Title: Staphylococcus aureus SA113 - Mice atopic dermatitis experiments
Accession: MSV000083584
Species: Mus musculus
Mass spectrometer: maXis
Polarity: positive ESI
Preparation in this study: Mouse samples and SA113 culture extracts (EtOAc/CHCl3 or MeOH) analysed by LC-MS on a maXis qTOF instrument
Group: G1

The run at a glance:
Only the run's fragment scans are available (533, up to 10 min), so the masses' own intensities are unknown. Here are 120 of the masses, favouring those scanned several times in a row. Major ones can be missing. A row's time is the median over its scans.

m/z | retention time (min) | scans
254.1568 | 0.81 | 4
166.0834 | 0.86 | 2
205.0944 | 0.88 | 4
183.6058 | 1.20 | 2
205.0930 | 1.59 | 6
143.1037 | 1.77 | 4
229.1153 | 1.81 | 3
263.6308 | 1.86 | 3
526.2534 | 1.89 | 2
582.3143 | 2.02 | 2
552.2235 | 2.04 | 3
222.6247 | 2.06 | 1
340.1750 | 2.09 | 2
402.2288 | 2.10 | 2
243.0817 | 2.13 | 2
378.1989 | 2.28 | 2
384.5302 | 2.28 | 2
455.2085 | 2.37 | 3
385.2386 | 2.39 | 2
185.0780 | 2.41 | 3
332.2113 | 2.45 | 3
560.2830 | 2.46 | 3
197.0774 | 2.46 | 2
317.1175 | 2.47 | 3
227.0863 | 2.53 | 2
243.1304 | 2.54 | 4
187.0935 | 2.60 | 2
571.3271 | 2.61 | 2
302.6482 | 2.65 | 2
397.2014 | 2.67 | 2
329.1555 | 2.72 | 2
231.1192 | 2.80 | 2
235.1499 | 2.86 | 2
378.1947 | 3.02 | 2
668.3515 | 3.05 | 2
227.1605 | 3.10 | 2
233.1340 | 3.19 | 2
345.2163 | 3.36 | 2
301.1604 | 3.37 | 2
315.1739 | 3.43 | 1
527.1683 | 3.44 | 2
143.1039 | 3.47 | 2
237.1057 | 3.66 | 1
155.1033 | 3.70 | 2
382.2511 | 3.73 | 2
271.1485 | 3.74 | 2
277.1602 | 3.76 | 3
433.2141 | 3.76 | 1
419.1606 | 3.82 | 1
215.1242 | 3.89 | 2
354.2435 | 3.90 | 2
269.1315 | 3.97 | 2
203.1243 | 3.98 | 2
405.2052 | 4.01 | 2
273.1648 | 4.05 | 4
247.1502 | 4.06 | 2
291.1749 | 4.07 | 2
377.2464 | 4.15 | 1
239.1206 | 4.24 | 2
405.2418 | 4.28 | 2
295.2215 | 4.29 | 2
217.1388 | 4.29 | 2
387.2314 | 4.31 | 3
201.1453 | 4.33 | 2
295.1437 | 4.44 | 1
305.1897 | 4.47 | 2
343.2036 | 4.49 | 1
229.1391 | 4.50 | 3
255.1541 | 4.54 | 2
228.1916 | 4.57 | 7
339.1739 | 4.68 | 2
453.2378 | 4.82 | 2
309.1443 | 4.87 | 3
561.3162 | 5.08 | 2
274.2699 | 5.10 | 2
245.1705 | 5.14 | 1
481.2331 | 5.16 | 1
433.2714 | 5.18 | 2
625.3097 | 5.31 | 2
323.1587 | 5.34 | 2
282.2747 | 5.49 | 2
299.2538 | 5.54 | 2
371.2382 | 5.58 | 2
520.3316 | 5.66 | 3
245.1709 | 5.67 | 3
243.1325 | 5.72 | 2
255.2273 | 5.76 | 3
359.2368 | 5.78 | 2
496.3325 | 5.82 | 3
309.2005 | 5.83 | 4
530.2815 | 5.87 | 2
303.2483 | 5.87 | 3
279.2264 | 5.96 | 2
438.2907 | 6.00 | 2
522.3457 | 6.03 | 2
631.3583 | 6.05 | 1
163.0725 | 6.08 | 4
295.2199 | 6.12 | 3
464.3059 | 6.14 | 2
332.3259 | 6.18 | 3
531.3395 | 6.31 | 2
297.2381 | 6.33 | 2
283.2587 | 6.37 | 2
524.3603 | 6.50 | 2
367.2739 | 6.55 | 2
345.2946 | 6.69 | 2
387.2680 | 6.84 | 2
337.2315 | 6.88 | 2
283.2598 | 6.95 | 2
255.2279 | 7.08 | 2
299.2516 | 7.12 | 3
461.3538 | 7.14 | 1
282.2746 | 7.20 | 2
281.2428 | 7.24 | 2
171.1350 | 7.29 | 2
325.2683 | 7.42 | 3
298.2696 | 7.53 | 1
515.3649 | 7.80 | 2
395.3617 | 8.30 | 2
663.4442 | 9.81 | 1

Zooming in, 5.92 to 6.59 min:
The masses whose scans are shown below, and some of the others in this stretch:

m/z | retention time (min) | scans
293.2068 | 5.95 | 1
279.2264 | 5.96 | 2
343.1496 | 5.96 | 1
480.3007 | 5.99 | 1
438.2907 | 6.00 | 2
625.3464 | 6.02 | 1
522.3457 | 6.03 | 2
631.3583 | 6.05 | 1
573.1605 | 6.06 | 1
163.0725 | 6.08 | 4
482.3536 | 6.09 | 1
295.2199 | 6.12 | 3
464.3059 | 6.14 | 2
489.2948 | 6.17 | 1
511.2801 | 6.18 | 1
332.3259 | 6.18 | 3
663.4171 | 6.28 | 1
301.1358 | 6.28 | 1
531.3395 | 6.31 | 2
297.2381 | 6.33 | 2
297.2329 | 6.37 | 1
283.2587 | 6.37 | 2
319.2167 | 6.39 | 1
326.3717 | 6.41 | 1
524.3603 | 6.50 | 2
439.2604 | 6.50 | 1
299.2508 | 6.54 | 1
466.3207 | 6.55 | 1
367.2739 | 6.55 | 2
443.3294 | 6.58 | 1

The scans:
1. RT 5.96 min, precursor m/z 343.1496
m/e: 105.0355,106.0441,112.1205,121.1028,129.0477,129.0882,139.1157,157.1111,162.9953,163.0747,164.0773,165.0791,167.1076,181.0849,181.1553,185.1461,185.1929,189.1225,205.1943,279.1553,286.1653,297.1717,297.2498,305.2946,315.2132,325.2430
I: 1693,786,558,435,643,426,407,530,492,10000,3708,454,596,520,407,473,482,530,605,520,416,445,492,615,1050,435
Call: [M+H]+ of C20H22O5; probably Di(propylene glycol) dibenzoate, CC(COCC(C)OC(=O)c1ccccc1)OC(=O)c1ccccc1 or a near isomer. Estimated probability 0.74.
Peak formulas, by exact mass:
- 181.0849: C10H13O3+
- 167.1076: C10H15O2+
- 163.0747: C10H11O2+
- 121.1028: C9H13+
Chance of each structure for C20H22O5 [M+H]+:
- Di(propylene glycol) dibenzoate, CC(COCC(C)OC(=O)c1ccccc1)OC(=O)c1ccccc1: 0.45
- 2-(2-benzoyloxypropoxy)propyl benzoate, CC(COC(=O)c1ccccc1)OCC(C)OC(=O)c1ccccc1: 0.04
- 3-(3-benzoyloxypropoxy)propyl benzoate, O=C(OCCCOCCCOC(=O)c1ccccc1)c1ccccc1: 0.03
- other: 0.48

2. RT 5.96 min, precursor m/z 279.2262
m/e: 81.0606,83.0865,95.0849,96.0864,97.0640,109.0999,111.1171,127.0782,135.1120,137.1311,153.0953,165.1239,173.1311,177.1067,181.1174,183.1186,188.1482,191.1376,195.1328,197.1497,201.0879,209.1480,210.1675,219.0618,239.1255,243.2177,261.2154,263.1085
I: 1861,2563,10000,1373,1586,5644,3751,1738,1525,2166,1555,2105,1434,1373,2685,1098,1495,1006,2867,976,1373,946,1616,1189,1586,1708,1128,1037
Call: Ranked ion formulas (unconfirmed): C13H31N2O4+, score 0.59. Top candidate: [M+H]+ of C13H30N2O4. Under C13H31N2O4+: fragments: 261.2154 C13H29N2O3+, 209.1480 C8H21N2O4+, 195.1328 C7H19N2O4+, 191.1376 C8H19N2O3+, 181.1174 C6H17N2O4+, 165.1239 C6H17N2O3+, 135.1120 C5H15N2O2+, 111.1171 C8H15+, 109.0999 C8H13+, 97.0640 C6H9O+, 95.0849 C7H11+, 83.0865 C6H11+. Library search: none.

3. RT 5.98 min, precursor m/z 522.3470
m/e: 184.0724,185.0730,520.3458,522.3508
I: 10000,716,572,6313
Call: Ion formula C26H53NO7P+; adduct and structure open. A better scan would help confirm this. Estimated probability 0.91.
Peak formulas, by exact mass:
- 522.3508: C26H53NO7P+ precursor
- 184.0724: C5H15NO4P+

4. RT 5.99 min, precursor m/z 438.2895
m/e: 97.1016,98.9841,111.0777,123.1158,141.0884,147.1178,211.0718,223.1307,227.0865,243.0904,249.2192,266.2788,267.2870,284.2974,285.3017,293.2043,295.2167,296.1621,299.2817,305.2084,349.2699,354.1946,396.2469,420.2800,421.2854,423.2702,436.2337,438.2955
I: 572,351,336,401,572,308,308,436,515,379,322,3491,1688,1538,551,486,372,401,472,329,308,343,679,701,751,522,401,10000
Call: Neutral losses: H2O to 420.2800, C3H6 to 396.2469. Fragments with one fitting formula: 147.1178 C11H15+, 97.1016 C7H13+. No formula scored well. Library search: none.

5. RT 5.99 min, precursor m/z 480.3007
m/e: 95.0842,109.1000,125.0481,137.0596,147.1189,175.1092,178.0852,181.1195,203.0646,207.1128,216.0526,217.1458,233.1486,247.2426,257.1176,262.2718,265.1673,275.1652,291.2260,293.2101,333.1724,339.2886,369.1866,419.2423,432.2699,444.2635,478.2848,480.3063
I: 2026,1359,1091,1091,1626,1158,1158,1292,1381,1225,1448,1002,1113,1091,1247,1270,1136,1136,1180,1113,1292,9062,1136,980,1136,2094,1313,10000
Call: Tentatively the lipid LPE 18:1 (C23H46NO7P, [M+H]+). A better scan would help confirm this. Estimated probability 0.59.
Peak formulas, by exact mass:
- 480.3063: C23H47NO7P+ precursor
- 339.2886: C21H39O3+
- 247.2426: C18H31+
- 217.1458: C11H21O4+
- 207.1128: C9H20O3P+
- 178.0852: C10H12NO2+
- 137.0596: C8H9O2+
- 109.1000: C8H13+
- 95.0842: C7H11+

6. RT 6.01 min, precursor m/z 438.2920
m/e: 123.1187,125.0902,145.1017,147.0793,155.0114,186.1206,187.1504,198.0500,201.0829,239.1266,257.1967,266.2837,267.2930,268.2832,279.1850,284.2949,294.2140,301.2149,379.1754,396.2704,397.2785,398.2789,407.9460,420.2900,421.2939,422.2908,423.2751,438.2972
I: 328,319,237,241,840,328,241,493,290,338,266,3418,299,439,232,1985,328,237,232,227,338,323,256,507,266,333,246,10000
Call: Tentatively the lipid LPE O-16:1 (C21H44NO6P, [M+H]+). Estimated probability 0.58.
Peak formulas, by exact mass:
- 438.2972: C21H45NO6P+ precursor
- 420.2900: C21H43NO5P+
- 301.2149: C20H29O2+
- 284.2949: C18H38NO+
- 266.2837: C18H36N+
- 187.1504: C14H19+
- 155.0114: C3H8O5P+
- 147.0793: C10H11O+
- 145.1017: C11H13+
- 123.1187: C9H15+

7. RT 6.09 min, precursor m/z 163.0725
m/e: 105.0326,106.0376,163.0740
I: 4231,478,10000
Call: Likely formula C10H10O2 ([M+H]+, ion C10H11O2+). A better scan would help confirm this. Estimated probability 0.72.
Peak formulas, by exact mass:
- 163.0740: C10H11O2+ precursor
- 105.0326: C7H5O+
Chance of each structure for C10H10O2 [M+H]+:
- Benzoylacetone, CC(=O)CC(=O)c1ccccc1: 0.25
- 1-(7-methoxycyclohepta-1,3,4,6-tetraen-1-yl)ethanone, COC1=CC=C=CC=C1C(C)=O: 0.13
- Allyl benzoate, C=CCOC(=O)c1ccccc1: 0.11
- other: 0.51

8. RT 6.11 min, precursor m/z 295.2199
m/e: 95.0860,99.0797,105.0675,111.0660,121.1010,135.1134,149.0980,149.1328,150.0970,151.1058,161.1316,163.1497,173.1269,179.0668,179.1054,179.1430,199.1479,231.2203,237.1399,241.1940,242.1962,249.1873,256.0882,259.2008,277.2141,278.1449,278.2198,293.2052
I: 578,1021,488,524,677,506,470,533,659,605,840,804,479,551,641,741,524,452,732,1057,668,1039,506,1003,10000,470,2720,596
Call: Neutral losses: H2O to 277.2141, 2 H2O to 259.2008. Fragments with one fitting formula: 163.1497 C12H19+, 95.0860 C7H11+. No formula scored well. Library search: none.

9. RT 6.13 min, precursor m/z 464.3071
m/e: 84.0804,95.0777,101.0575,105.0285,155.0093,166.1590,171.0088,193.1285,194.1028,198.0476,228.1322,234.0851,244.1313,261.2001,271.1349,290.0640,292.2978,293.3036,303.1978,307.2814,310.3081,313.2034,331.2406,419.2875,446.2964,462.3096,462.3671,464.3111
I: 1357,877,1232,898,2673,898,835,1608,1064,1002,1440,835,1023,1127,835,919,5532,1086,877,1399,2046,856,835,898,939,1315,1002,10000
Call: Neutral losses: CH3NO to 419.2875. Fragments with one fitting formula: 84.0804 C5H10N+. Often a marker: 84.0804 (lysine or pipecolate immonium); isomers are possible. No formula scored well. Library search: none.

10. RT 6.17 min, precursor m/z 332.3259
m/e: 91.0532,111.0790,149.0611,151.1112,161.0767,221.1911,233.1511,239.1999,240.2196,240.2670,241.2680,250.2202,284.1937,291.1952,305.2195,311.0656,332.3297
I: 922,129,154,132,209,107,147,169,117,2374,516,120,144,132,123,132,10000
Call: [M]+ of C23H42N; probably Benzyl-dimethyl-tetradecylammonium, CCCCCCCCCCCCCC[N+](C)(C)Cc1ccccc1 or a near isomer. A better scan would help confirm this. Estimated probability 0.82.
Peak formulas, by exact mass:
- 332.3297: C23H42N+ precursor
- 240.2670: C16H34N+
- 91.0532: C7H7+
Chance of each structure:
- Benzyl-dimethyl-tetradecylammonium, CCCCCCCCCCCCCC[N+](C)(C)Cc1ccccc1 as [M]+: 0.31
- N-benzylhexadecan-1-amine, CCCCCCCCCCCCCCCCNCc1ccccc1 as [M+H]+: 0.05
- Piptamine(antibiotic), CCCCCCCCCCCCCCCN(C)Cc1ccccc1 as [M+H]+: 0.03
- other: 0.61

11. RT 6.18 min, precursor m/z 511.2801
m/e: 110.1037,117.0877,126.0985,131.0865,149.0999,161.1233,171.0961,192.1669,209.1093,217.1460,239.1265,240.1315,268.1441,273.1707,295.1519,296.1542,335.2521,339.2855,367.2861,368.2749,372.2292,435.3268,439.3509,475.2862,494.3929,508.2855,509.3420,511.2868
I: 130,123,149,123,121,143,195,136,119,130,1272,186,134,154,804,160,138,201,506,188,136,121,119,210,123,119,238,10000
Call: Neutral losses: C6H8O6 to 335.2521. Fragments with one fitting formula: 131.0865 C10H11+. No formula scored well. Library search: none.

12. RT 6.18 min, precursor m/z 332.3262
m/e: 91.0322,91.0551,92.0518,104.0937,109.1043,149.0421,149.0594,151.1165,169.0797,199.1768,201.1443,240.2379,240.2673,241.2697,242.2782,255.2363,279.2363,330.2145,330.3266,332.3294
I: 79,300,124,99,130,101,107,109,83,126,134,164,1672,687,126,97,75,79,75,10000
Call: [M]+ of C23H42N; probably Benzyl-dimethyl-tetradecylammonium, CCCCCCCCCCCCCC[N+](C)(C)Cc1ccccc1 or a near isomer. A better scan would help confirm this. Estimated probability 0.84.
Peak formulas, by exact mass:
- 240.2673: C16H34N+
- 91.0551: C7H7+
Chance of each structure:
- Benzyl-dimethyl-tetradecylammonium, CCCCCCCCCCCCCC[N+](C)(C)Cc1ccccc1 as [M]+: 0.31
- N-benzylhexadecan-1-amine, CCCCCCCCCCCCCCCCNCc1ccccc1 as [M+H]+: 0.05
- Piptamine(antibiotic), CCCCCCCCCCCCCCCN(C)Cc1ccccc1 as [M+H]+: 0.03
- other: 0.61

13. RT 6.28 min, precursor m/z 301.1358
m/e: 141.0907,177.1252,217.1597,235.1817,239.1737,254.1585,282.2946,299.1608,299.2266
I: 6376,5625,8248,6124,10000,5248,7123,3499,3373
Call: Ion formula probably C16H22NaO4+. Another ion of the same compound would help confirm this.

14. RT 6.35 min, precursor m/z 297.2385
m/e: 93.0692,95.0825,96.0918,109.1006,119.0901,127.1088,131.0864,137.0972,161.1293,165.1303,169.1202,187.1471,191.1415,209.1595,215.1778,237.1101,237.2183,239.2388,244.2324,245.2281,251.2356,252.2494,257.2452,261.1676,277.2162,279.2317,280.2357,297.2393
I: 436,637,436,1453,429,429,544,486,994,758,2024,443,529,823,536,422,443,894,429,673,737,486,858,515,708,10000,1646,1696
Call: Ion formula probably C18H33O3+. Estimated probability 0.72.
Peak formulas, by exact mass:
- 279.2317: C18H31O2+
- 251.2356: C17H31O+
- 239.2388: C16H31O+
- 215.1778: C16H23+
- 137.0972: C9H13O+
- 131.0864: C10H11+
- 109.1006: C8H13+
- 93.0692: C7H9+

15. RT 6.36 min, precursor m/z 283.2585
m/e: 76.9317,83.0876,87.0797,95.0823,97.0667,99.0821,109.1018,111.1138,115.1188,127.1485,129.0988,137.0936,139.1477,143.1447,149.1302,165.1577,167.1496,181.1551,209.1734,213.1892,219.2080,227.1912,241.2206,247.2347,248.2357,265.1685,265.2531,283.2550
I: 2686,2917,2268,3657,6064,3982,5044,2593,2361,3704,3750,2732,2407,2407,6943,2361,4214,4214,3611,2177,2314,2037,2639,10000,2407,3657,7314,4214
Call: Ion formula probably C18H35O2+. A better scan would help confirm this. Much of the strong signal is not assigned to this ion.

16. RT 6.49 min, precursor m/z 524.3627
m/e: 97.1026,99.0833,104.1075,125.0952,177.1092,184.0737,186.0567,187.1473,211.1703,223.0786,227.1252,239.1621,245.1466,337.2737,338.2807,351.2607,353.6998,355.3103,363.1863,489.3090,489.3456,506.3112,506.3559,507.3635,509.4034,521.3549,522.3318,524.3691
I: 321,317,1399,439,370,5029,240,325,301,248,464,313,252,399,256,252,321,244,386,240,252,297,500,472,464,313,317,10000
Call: Ion formula C26H55NO7P+; adduct and structure open. A better scan would help confirm this. Estimated probability 0.95.
Peak formulas, by exact mass:
- 524.3691: C26H55NO7P+ precursor
- 338.2807: C17H41NO3P+
- 211.1703: C13H23O2+
- 187.1473: C14H19+
- 184.0737: C5H15NO4P+
- 125.0952: C8H13O+
- 104.1075: C5H14NO+
- 97.1026: C7H13+

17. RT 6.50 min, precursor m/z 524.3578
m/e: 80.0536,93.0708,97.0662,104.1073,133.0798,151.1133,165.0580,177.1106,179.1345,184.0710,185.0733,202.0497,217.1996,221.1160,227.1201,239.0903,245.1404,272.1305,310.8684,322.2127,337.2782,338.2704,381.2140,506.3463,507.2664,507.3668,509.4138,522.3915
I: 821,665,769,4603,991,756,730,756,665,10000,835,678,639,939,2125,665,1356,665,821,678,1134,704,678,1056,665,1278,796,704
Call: Fragments with one fitting formula: 151.1133 C10H15O+, 104.1073 C5H14NO+, 97.0662 C6H9O+, 93.0708 C7H9+. Often a marker: 104.1073 (choline); isomers are possible. No formula scored well. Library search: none.

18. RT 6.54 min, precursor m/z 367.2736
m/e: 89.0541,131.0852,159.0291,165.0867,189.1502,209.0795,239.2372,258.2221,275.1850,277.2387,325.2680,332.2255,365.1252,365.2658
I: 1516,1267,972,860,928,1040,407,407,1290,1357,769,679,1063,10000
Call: Ranked ion formulas (unconfirmed): C21H39N2OS+, score 0.27. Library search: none.

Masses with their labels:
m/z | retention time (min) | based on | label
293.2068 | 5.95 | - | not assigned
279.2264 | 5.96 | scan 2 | not assigned
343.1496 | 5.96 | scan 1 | likely Di(propylene glycol) dibenzoate or an isomer, C20H22O5 [M+H]+, usually a lab contaminant
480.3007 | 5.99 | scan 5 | tentatively LPE 18:1, C23H46NO7P [M+H]+
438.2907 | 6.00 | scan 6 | tentatively LPE O-16:1, C21H44NO6P [M+H]+
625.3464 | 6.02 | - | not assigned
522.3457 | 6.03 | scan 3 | probably C26H53NO7P+
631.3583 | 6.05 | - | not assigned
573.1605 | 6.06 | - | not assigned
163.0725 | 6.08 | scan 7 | probably C10H10O2 [M+H]+
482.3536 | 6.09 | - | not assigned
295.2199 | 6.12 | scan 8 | not assigned
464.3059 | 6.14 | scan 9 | not assigned
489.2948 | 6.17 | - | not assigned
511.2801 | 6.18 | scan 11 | not assigned
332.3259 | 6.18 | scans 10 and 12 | likely Benzyl-dimethyl-tetradecylammonium or an isomer, C23H42N [M]+, usually a lab contaminant
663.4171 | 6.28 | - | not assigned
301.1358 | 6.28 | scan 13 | tentatively C16H22NaO4+
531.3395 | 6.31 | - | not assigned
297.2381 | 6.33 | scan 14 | tentatively C18H33O3+
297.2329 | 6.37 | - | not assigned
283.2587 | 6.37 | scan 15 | tentatively C18H35O2+ (the spectrum may be mixed)
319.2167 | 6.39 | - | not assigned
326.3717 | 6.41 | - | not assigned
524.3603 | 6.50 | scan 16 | probably C26H55NO7P+
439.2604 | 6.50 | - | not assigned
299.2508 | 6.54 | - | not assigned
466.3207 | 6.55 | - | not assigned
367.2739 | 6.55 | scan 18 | not assigned
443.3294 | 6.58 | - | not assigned